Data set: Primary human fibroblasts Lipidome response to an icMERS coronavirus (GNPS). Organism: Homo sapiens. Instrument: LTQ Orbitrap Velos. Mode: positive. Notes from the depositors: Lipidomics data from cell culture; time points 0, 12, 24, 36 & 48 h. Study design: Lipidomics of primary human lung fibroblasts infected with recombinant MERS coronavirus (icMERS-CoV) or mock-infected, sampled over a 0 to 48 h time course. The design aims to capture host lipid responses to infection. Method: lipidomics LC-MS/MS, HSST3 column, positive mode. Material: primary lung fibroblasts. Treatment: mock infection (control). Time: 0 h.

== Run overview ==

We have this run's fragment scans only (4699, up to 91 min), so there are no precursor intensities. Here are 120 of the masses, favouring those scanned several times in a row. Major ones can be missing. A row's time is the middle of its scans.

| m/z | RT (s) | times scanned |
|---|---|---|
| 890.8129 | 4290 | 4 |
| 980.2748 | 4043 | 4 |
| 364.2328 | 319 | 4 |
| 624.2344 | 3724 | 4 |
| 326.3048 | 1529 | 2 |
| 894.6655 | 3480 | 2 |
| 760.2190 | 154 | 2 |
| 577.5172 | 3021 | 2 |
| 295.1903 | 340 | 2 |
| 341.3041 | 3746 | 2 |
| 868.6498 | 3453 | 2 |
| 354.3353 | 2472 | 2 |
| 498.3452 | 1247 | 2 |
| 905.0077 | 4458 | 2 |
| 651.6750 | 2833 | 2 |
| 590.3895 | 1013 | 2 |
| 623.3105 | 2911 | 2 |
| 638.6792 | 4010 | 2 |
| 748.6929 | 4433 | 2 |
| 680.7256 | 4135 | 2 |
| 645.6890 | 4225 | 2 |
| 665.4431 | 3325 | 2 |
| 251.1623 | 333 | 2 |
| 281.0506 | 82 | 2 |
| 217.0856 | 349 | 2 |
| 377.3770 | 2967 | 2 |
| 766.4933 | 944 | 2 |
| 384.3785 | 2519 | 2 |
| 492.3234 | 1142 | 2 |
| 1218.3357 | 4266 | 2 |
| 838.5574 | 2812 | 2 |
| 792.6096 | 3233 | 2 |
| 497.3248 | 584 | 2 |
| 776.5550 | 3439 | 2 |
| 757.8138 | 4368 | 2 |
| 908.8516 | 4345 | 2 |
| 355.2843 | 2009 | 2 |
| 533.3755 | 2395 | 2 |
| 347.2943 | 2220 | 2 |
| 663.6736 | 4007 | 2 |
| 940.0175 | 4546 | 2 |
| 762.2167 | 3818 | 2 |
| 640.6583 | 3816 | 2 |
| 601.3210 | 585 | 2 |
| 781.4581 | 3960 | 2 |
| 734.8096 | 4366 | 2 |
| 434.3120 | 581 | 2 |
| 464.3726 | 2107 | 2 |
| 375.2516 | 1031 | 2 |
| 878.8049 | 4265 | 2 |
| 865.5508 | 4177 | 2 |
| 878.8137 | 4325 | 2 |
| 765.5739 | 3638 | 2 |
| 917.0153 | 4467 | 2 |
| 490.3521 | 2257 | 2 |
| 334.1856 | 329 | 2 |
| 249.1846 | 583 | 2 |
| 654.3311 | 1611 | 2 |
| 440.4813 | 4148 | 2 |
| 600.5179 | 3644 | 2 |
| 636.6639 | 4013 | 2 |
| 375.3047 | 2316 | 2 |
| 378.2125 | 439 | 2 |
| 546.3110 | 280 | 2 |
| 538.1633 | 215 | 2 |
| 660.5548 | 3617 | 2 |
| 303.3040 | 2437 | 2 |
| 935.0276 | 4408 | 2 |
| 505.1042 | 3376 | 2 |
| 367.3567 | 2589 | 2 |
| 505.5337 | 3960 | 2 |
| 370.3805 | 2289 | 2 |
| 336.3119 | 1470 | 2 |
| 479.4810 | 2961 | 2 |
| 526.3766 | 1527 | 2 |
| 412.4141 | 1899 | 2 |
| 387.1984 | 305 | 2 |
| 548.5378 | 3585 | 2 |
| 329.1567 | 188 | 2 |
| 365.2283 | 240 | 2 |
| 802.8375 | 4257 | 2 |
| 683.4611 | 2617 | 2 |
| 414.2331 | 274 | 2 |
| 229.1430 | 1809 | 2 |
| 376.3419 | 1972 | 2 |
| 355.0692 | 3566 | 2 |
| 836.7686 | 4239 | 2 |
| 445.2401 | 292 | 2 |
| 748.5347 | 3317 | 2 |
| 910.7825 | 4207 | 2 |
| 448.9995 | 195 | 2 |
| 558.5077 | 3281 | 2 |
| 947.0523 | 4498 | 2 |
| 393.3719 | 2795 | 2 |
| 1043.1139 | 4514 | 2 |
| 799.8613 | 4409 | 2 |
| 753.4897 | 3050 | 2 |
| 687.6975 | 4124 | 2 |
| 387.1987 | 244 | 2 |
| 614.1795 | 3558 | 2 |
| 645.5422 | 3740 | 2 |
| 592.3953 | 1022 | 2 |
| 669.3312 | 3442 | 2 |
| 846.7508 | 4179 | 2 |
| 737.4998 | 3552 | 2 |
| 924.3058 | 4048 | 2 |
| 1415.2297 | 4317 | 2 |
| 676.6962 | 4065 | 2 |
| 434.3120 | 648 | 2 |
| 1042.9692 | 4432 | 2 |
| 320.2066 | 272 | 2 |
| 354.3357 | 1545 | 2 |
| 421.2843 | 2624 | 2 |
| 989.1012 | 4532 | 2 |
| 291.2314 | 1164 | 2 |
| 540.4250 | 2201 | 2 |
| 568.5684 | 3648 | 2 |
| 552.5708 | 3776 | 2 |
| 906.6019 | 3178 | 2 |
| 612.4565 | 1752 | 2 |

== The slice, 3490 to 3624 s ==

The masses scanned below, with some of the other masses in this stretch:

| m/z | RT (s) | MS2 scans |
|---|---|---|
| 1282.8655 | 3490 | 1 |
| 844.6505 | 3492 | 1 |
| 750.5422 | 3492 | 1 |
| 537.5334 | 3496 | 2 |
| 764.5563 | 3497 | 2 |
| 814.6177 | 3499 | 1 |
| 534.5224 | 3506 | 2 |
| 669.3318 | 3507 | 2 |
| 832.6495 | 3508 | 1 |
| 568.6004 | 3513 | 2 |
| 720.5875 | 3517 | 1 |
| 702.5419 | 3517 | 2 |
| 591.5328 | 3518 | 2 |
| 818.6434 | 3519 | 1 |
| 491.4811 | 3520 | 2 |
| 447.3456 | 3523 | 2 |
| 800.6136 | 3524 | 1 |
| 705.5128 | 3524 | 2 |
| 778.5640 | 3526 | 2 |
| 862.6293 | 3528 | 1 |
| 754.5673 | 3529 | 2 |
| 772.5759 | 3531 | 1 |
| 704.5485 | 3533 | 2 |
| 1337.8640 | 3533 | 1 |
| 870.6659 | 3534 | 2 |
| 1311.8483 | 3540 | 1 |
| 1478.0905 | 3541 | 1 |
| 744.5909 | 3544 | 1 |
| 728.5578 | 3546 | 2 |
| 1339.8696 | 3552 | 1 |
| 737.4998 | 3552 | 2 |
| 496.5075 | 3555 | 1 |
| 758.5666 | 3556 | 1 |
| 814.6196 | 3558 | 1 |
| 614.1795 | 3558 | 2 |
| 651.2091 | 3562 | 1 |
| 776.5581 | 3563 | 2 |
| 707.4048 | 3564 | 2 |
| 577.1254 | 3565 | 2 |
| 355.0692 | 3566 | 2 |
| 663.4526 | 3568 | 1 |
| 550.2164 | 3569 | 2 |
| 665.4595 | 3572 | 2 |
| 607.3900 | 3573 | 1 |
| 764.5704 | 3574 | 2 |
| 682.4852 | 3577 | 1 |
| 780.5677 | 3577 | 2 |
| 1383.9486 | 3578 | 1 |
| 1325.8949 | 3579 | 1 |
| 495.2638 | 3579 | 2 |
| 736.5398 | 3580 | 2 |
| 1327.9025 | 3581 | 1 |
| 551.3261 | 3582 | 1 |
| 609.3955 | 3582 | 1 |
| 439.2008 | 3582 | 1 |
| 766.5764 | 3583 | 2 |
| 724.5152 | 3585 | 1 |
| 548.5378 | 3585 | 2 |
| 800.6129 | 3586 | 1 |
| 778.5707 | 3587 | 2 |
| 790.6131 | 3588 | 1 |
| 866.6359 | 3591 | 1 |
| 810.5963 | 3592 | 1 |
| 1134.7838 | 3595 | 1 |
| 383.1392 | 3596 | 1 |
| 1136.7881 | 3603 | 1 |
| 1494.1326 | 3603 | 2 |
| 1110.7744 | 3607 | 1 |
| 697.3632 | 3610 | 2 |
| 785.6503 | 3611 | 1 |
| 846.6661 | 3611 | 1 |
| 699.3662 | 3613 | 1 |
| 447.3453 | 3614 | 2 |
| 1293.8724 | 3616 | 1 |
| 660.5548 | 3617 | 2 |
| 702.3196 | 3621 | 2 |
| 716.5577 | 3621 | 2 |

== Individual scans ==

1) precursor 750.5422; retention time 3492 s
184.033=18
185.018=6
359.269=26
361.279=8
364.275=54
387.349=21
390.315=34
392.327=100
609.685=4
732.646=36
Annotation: Likely the lipid PE O-38:5;O (C43H78NO8P, [M+H-H2O]+).
Fragment ions:
392.327 = C21H47NO3P+
387.349 = C26H45NO+•
359.269 = C20H40O3P+

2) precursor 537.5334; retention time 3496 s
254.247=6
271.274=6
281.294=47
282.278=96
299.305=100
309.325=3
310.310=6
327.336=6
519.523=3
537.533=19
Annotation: C34H69N2O2+; most likely C34H68N2O2 as [M+H]+. No structure assigned. Class: Fatty Acyls.
Fragment ions:
537.533 = C34H69N2O2+ precursor
327.336 = C20H43N2O+
310.310 = C20H40NO+
299.305 = C18H39N2O+
282.278 = C18H36NO+
281.294 = C18H37N2+
271.274 = C16H35N2O+
254.247 = C16H32NO+

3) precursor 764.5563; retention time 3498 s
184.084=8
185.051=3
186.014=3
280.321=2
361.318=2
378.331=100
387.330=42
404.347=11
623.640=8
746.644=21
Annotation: Composition C44H79NO7P+; not identified further. A better scan would help confirm this.

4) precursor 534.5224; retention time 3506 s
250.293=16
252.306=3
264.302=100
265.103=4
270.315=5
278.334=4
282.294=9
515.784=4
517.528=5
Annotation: Composition C35H68NO2+; not identified further. A better scan would help confirm this. Some main peaks are unassigned, so the spectrum may be mixed.

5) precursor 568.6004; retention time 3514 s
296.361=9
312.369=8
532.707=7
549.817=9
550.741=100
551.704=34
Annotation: Composition C37H78NO2+; not identified further. A better scan would help confirm this.

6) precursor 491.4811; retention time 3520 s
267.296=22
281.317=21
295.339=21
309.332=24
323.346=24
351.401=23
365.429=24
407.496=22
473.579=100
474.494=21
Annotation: Tentative composition C33H63O2+. A better scan would help confirm this. Some main peaks are unassigned, so the spectrum may be mixed.

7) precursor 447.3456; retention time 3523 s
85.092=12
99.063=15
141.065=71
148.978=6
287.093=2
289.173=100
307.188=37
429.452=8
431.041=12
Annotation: Tentative composition C28H47O4+. A better scan would help confirm this. Some main peaks are unassigned, so the spectrum may be mixed.

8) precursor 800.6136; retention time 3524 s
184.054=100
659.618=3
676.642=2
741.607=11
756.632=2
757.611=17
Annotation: Tentative composition C45H87NO8P+.

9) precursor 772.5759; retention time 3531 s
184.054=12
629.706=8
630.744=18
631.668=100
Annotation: Tentative composition C43H81NO8P+. What was isolated is the M+2 isotope of that ion.

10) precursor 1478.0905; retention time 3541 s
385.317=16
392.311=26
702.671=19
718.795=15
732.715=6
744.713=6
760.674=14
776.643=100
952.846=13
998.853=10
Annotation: Composition C82H156N2NaO14P2+; not identified further. Another ion of the same compound would help confirm this. Some main peaks are unassigned, so the spectrum may be mixed.

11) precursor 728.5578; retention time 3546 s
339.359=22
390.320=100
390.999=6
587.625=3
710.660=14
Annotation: Tentative composition C41H79NO7P+.

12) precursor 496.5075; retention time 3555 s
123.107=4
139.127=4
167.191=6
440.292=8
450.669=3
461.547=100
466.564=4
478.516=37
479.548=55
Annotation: Likely inorganic or metal-containing ion.

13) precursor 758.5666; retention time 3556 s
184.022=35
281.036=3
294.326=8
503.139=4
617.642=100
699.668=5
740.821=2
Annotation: Tentative composition C42H81NO8P+. Some main peaks are unassigned, so the spectrum may be mixed.

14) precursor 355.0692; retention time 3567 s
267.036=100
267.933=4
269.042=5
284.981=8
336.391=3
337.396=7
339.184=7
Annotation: Likely siloxane background ion. A better scan would help confirm this.

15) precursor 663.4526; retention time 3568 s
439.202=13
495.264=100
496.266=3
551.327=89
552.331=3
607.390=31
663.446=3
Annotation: Likely Tris(2,4-di-tert-butylphenyl)phosphate, CC(C)(C)c1ccc(OP(=O)(Oc2ccc(C(C)(C)C)cc2C(C)(C)C)Oc2ccc(C(C)(C)C)cc2C(C)(C)C)c(C(C)(C)C)c1 or a close isomer (C42H63O4P, [M+H]+). Class: Organic phosphoric acids and derivatives.
Structure candidates for C42H63O4P [M+H]+, most likely first:
Tris(2,4-di-tert-butylphenyl)phosphate, CC(C)(C)c1ccc(OP(=O)(Oc2ccc(C(C)(C)C)cc2C(C)(C)C)Oc2ccc(C(C)(C)C)cc2C(C)(C)C)c(C(C)(C)C)c1, p=0.40
tris(3,5-ditert-butylphenyl) phosphate, CC(C)(C)c1cc(OP(=O)(Oc2cc(C(C)(C)C)cc(C(C)(C)C)c2)Oc2cc(C(C)(C)C)cc(C(C)(C)C)c2)cc(C(C)(C)C)c1, p=0.04
none of these, p=0.56
Fragment ions:
663.446 = C42H64O4P+ precursor
607.390 = C38H56O4P+ loss of C4H8
551.327 = C34H48O4P+
495.264 = C30H40O4P+
439.202 = C26H32O4P+

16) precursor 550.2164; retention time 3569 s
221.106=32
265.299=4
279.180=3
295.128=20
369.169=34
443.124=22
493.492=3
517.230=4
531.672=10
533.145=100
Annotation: Likely siloxane background ion. A better scan would help confirm this.

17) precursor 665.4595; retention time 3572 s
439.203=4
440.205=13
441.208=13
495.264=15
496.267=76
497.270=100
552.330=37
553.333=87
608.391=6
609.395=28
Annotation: Tentative composition C42H64O4P+. What was isolated is the M+2 isotope of that ion.

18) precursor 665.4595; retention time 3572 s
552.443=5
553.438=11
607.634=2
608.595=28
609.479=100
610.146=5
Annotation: Composition C42H64O4P+; not identified further. What was isolated is the M+2 isotope of that ion.

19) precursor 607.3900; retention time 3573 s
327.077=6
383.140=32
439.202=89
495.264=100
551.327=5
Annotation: C38H56O4P+; most likely C38H55O4P as [M+H]+. No structure assigned. Class: Organic phosphoric acids and derivatives.
Structure candidates for C38H55O4P [M+H]+, most likely first:
CC(C)(C)c1ccc(OP(=O)(Oc2ccc(C(C)(C)C)cc2C(C)(C)C)Oc2ccc(C(C)(C)C)cc2C(C)(C)C)cc1 (in silico), p=0.16
(2-tert-butylphenyl) bis(2,4-ditert-butylphenyl) phosphate, CC(C)(C)c1ccc(OP(=O)(Oc2ccccc2C(C)(C)C)Oc2ccc(C(C)(C)C)cc2C(C)(C)C)c(C(C)(C)C)c1, p=0.04
none of these, p=0.80
Fragment ions:
551.327 = C34H48O4P+ loss of C4H8
495.264 = C30H40O4P+
439.202 = C26H32O4P+
383.140 = C22H24O4P+

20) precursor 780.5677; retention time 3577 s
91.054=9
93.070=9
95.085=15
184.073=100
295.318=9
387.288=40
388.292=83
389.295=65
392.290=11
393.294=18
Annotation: Small ions: 95.085 C7H11+, 93.070 C7H9+, 91.054 C7H7+. No formula scored well. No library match.

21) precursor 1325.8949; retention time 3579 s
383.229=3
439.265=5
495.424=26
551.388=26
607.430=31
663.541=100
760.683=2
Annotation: Tentative composition C84H127O8P2+. Another ion of the same compound would help confirm this. Some main peaks are unassigned, so the spectrum may be mixed.

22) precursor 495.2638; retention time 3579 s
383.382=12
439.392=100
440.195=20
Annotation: Composition C30H40O4P+; not identified further. A better scan would help confirm this. Some main peaks are unassigned, so the spectrum may be mixed.

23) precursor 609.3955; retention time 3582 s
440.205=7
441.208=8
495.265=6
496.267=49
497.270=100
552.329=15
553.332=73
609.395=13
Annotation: Tentative composition C38H56O4P+. What was isolated is the M+2 isotope of that ion.

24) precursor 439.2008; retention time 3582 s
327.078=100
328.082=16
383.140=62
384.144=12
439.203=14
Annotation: C26H32O4P+; most likely C26H31O4P as [M+H]+. No structure assigned.
Fragment ions:
439.203 = C26H32O4P+ precursor
383.140 = C22H24O4P+ loss of C4H8
327.078 = C18H16O4P+

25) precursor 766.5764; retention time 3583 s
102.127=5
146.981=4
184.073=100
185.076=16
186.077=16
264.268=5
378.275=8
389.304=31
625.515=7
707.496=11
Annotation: Tentative composition C44H81NO7P+.
Fragment ions:
707.496 = C41H72O7P+ loss of C3H9N
389.304 = C25H41O3+
378.275 = C19H41NO4P+
264.268 = C18H34N+
184.073 = C5H15NO4P+
102.127 = C6H16N+

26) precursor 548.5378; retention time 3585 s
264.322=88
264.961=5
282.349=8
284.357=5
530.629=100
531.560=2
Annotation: Likely inorganic or metal-containing ion.

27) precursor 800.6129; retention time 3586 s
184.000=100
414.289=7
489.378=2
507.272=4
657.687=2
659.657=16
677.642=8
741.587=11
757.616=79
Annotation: A weak lead: PE 40:2, C45H86NO8P, [M+H]+. A better scan would help confirm this.
Fragment ions:
677.642 = C44H85O4+
184.000 = C3H7NO6P+

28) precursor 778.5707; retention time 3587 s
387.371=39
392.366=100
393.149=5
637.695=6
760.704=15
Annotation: Composition C45H81NO7P+; not identified further. Class: Glycerophospholipids. A better scan would help confirm this.

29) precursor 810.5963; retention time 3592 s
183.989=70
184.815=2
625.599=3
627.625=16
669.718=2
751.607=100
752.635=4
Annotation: Tentative composition C46H85NO8P+.

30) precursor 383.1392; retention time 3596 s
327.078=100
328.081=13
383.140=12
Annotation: [M+H]+ of C22H23O4P; a weak lead is (2-tert-butylphenyl) diphenyl phosphate, CC(C)(C)c1ccccc1OP(=O)(Oc1ccccc1)Oc1ccccc1 or something close to it.
Structure candidates for C22H23O4P [M+H]+, most likely first:
(2-tert-butylphenyl) diphenyl phosphate, CC(C)(C)c1ccccc1OP(=O)(Oc1ccccc1)Oc1ccccc1, p=0.21
(4-tert-butylphenyl) diphenyl phosphate, CC(C)(C)c1ccc(OP(=O)(Oc2ccccc2)Oc2ccccc2)cc1, p=0.21
none of these, p=0.58
Fragment ions:
383.140 = C22H24O4P+ precursor
327.078 = C18H16O4P+ loss of C4H8

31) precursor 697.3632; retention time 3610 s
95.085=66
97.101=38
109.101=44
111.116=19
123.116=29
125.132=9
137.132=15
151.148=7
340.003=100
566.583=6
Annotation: Small ions: 151.148 C11H19+, 137.132 C10H17+, 125.132 C9H17+, 123.116 C9H15+, 111.116 C8H15+, 109.101 C8H13+, 97.101 C7H13+, 95.085 C7H11+. No formula scored well. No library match.

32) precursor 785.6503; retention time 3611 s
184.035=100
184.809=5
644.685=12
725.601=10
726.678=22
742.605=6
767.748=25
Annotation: A weak lead: SM 40:2;O2, C45H89N2O6P, [M+H]+. A better scan would help confirm this.
Fragment ions:
742.605 = C43H85NO6P+ loss of C2H5N
184.035 = C4H11NO5P+

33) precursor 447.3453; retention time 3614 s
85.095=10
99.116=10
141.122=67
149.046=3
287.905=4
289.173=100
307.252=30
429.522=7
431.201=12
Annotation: Tentative composition C28H47O4+. Some main peaks are unassigned, so the spectrum may be mixed.

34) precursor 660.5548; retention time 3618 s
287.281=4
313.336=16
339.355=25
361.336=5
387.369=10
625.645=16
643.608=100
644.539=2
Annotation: Likely inorganic or metal-containing ion.

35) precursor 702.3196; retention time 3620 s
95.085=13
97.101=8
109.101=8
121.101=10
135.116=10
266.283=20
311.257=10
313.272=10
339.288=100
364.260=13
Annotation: Small ions: 135.116 C10H15+, 121.101 C9H13+, 109.101 C8H13+, 97.101 C7H13+, 95.085 C7H11+. No formula scored well. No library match.

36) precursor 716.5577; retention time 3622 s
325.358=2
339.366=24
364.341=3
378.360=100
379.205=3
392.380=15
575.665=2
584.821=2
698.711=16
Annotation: Composition C40H79NO7P+; not identified further. A better scan would help confirm this. Some main peaks are unassigned, so the spectrum may be mixed.

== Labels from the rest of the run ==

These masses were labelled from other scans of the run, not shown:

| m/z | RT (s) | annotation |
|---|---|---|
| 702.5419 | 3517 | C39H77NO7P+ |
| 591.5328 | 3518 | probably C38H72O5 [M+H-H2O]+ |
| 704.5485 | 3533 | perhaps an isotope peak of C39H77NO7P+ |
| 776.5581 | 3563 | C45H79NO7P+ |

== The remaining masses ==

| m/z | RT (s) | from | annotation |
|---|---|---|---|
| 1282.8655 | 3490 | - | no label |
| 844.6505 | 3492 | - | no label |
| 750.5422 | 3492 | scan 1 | likely PE O-38:5;O, C43H78NO8P [M+H-H2O]+ |
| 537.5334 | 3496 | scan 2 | probably C34H68N2O2 [M+H]+ |
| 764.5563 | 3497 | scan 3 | probably C44H79NO7P+ |
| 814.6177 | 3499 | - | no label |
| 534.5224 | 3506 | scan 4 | probably C35H68NO2+ (the spectrum may be mixed) |
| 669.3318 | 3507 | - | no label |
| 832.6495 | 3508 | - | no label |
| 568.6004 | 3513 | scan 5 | probably C37H78NO2+ |
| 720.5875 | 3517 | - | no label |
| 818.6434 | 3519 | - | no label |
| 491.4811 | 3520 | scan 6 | tentatively C33H63O2+ (the spectrum may be mixed) |
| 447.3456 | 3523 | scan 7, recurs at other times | tentatively C28H47O4+ (the spectrum may be mixed) (perhaps background, or a peak's tail) |
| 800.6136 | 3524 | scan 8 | tentatively C45H87NO8P+ |
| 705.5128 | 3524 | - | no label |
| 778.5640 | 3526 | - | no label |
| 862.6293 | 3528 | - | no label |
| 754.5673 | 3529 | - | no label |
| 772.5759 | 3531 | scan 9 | perhaps an isotope peak of C43H81NO8P+ |
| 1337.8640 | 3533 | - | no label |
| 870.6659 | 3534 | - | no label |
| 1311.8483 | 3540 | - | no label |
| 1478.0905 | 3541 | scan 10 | probably C82H156N2NaO14P2+ (the spectrum may be mixed) |
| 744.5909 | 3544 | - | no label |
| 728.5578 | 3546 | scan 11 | tentatively C41H79NO7P+ |
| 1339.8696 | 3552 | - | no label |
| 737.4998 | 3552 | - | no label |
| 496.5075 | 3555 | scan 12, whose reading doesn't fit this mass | no label |
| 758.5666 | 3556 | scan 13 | tentatively C42H81NO8P+ (the spectrum may be mixed) |
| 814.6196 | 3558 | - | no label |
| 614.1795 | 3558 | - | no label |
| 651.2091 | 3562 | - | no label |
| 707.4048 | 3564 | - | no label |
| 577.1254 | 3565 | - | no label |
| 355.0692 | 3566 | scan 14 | probably a siloxane background ion |
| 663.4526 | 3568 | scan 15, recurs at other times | likely Tris(2,4-di-tert-butylphenyl)phosphate or an isomer, C42H63O4P [M+H]+, usually a lab contaminant (perhaps background, or a peak's tail) |
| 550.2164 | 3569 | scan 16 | probably a siloxane background ion |
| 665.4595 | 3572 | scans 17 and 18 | perhaps an isotope peak of C42H64O4P+ |
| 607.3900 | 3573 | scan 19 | probably C38H55O4P [M+H]+ |
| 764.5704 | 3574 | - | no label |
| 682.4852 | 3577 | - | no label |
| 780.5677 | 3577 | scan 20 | no label |
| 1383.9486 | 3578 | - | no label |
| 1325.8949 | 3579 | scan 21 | tentatively C84H127O8P2+ (the spectrum may be mixed) |
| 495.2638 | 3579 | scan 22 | probably C30H40O4P+ (the spectrum may be mixed) |
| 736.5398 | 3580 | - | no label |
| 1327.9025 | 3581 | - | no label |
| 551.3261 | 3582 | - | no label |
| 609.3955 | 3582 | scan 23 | perhaps an isotope peak of C38H56O4P+ |
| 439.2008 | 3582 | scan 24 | probably C26H31O4P [M+H]+ |
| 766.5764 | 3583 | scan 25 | tentatively C44H81NO7P+ |
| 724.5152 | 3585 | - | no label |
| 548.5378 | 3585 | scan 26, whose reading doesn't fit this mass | no label |
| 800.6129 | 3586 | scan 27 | tentatively PE 40:2, C45H86NO8P [M+H]+ |
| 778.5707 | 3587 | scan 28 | probably C45H81NO7P+ |
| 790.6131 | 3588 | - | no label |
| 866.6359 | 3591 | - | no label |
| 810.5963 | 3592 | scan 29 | tentatively C46H85NO8P+ |
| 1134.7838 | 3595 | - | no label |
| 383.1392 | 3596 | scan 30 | tentatively (2-tert-butylphenyl) diphenyl phosphate or an isomer, C22H23O4P [M+H]+, usually a lab contaminant |
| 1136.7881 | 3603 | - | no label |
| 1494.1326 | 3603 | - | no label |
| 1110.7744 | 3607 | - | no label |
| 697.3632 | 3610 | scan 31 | no label |
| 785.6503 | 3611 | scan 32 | tentatively SM 40:2;O2, C45H89N2O6P [M+H]+ |
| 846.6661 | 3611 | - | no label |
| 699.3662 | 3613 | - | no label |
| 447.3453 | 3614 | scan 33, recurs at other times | tentatively C28H47O4+ (the spectrum may be mixed) (perhaps background, or a peak's tail) |
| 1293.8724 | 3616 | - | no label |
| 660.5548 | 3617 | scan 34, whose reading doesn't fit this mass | no label |
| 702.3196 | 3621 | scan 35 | no label |
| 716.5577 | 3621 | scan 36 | probably C40H79NO7P+ (the spectrum may be mixed) |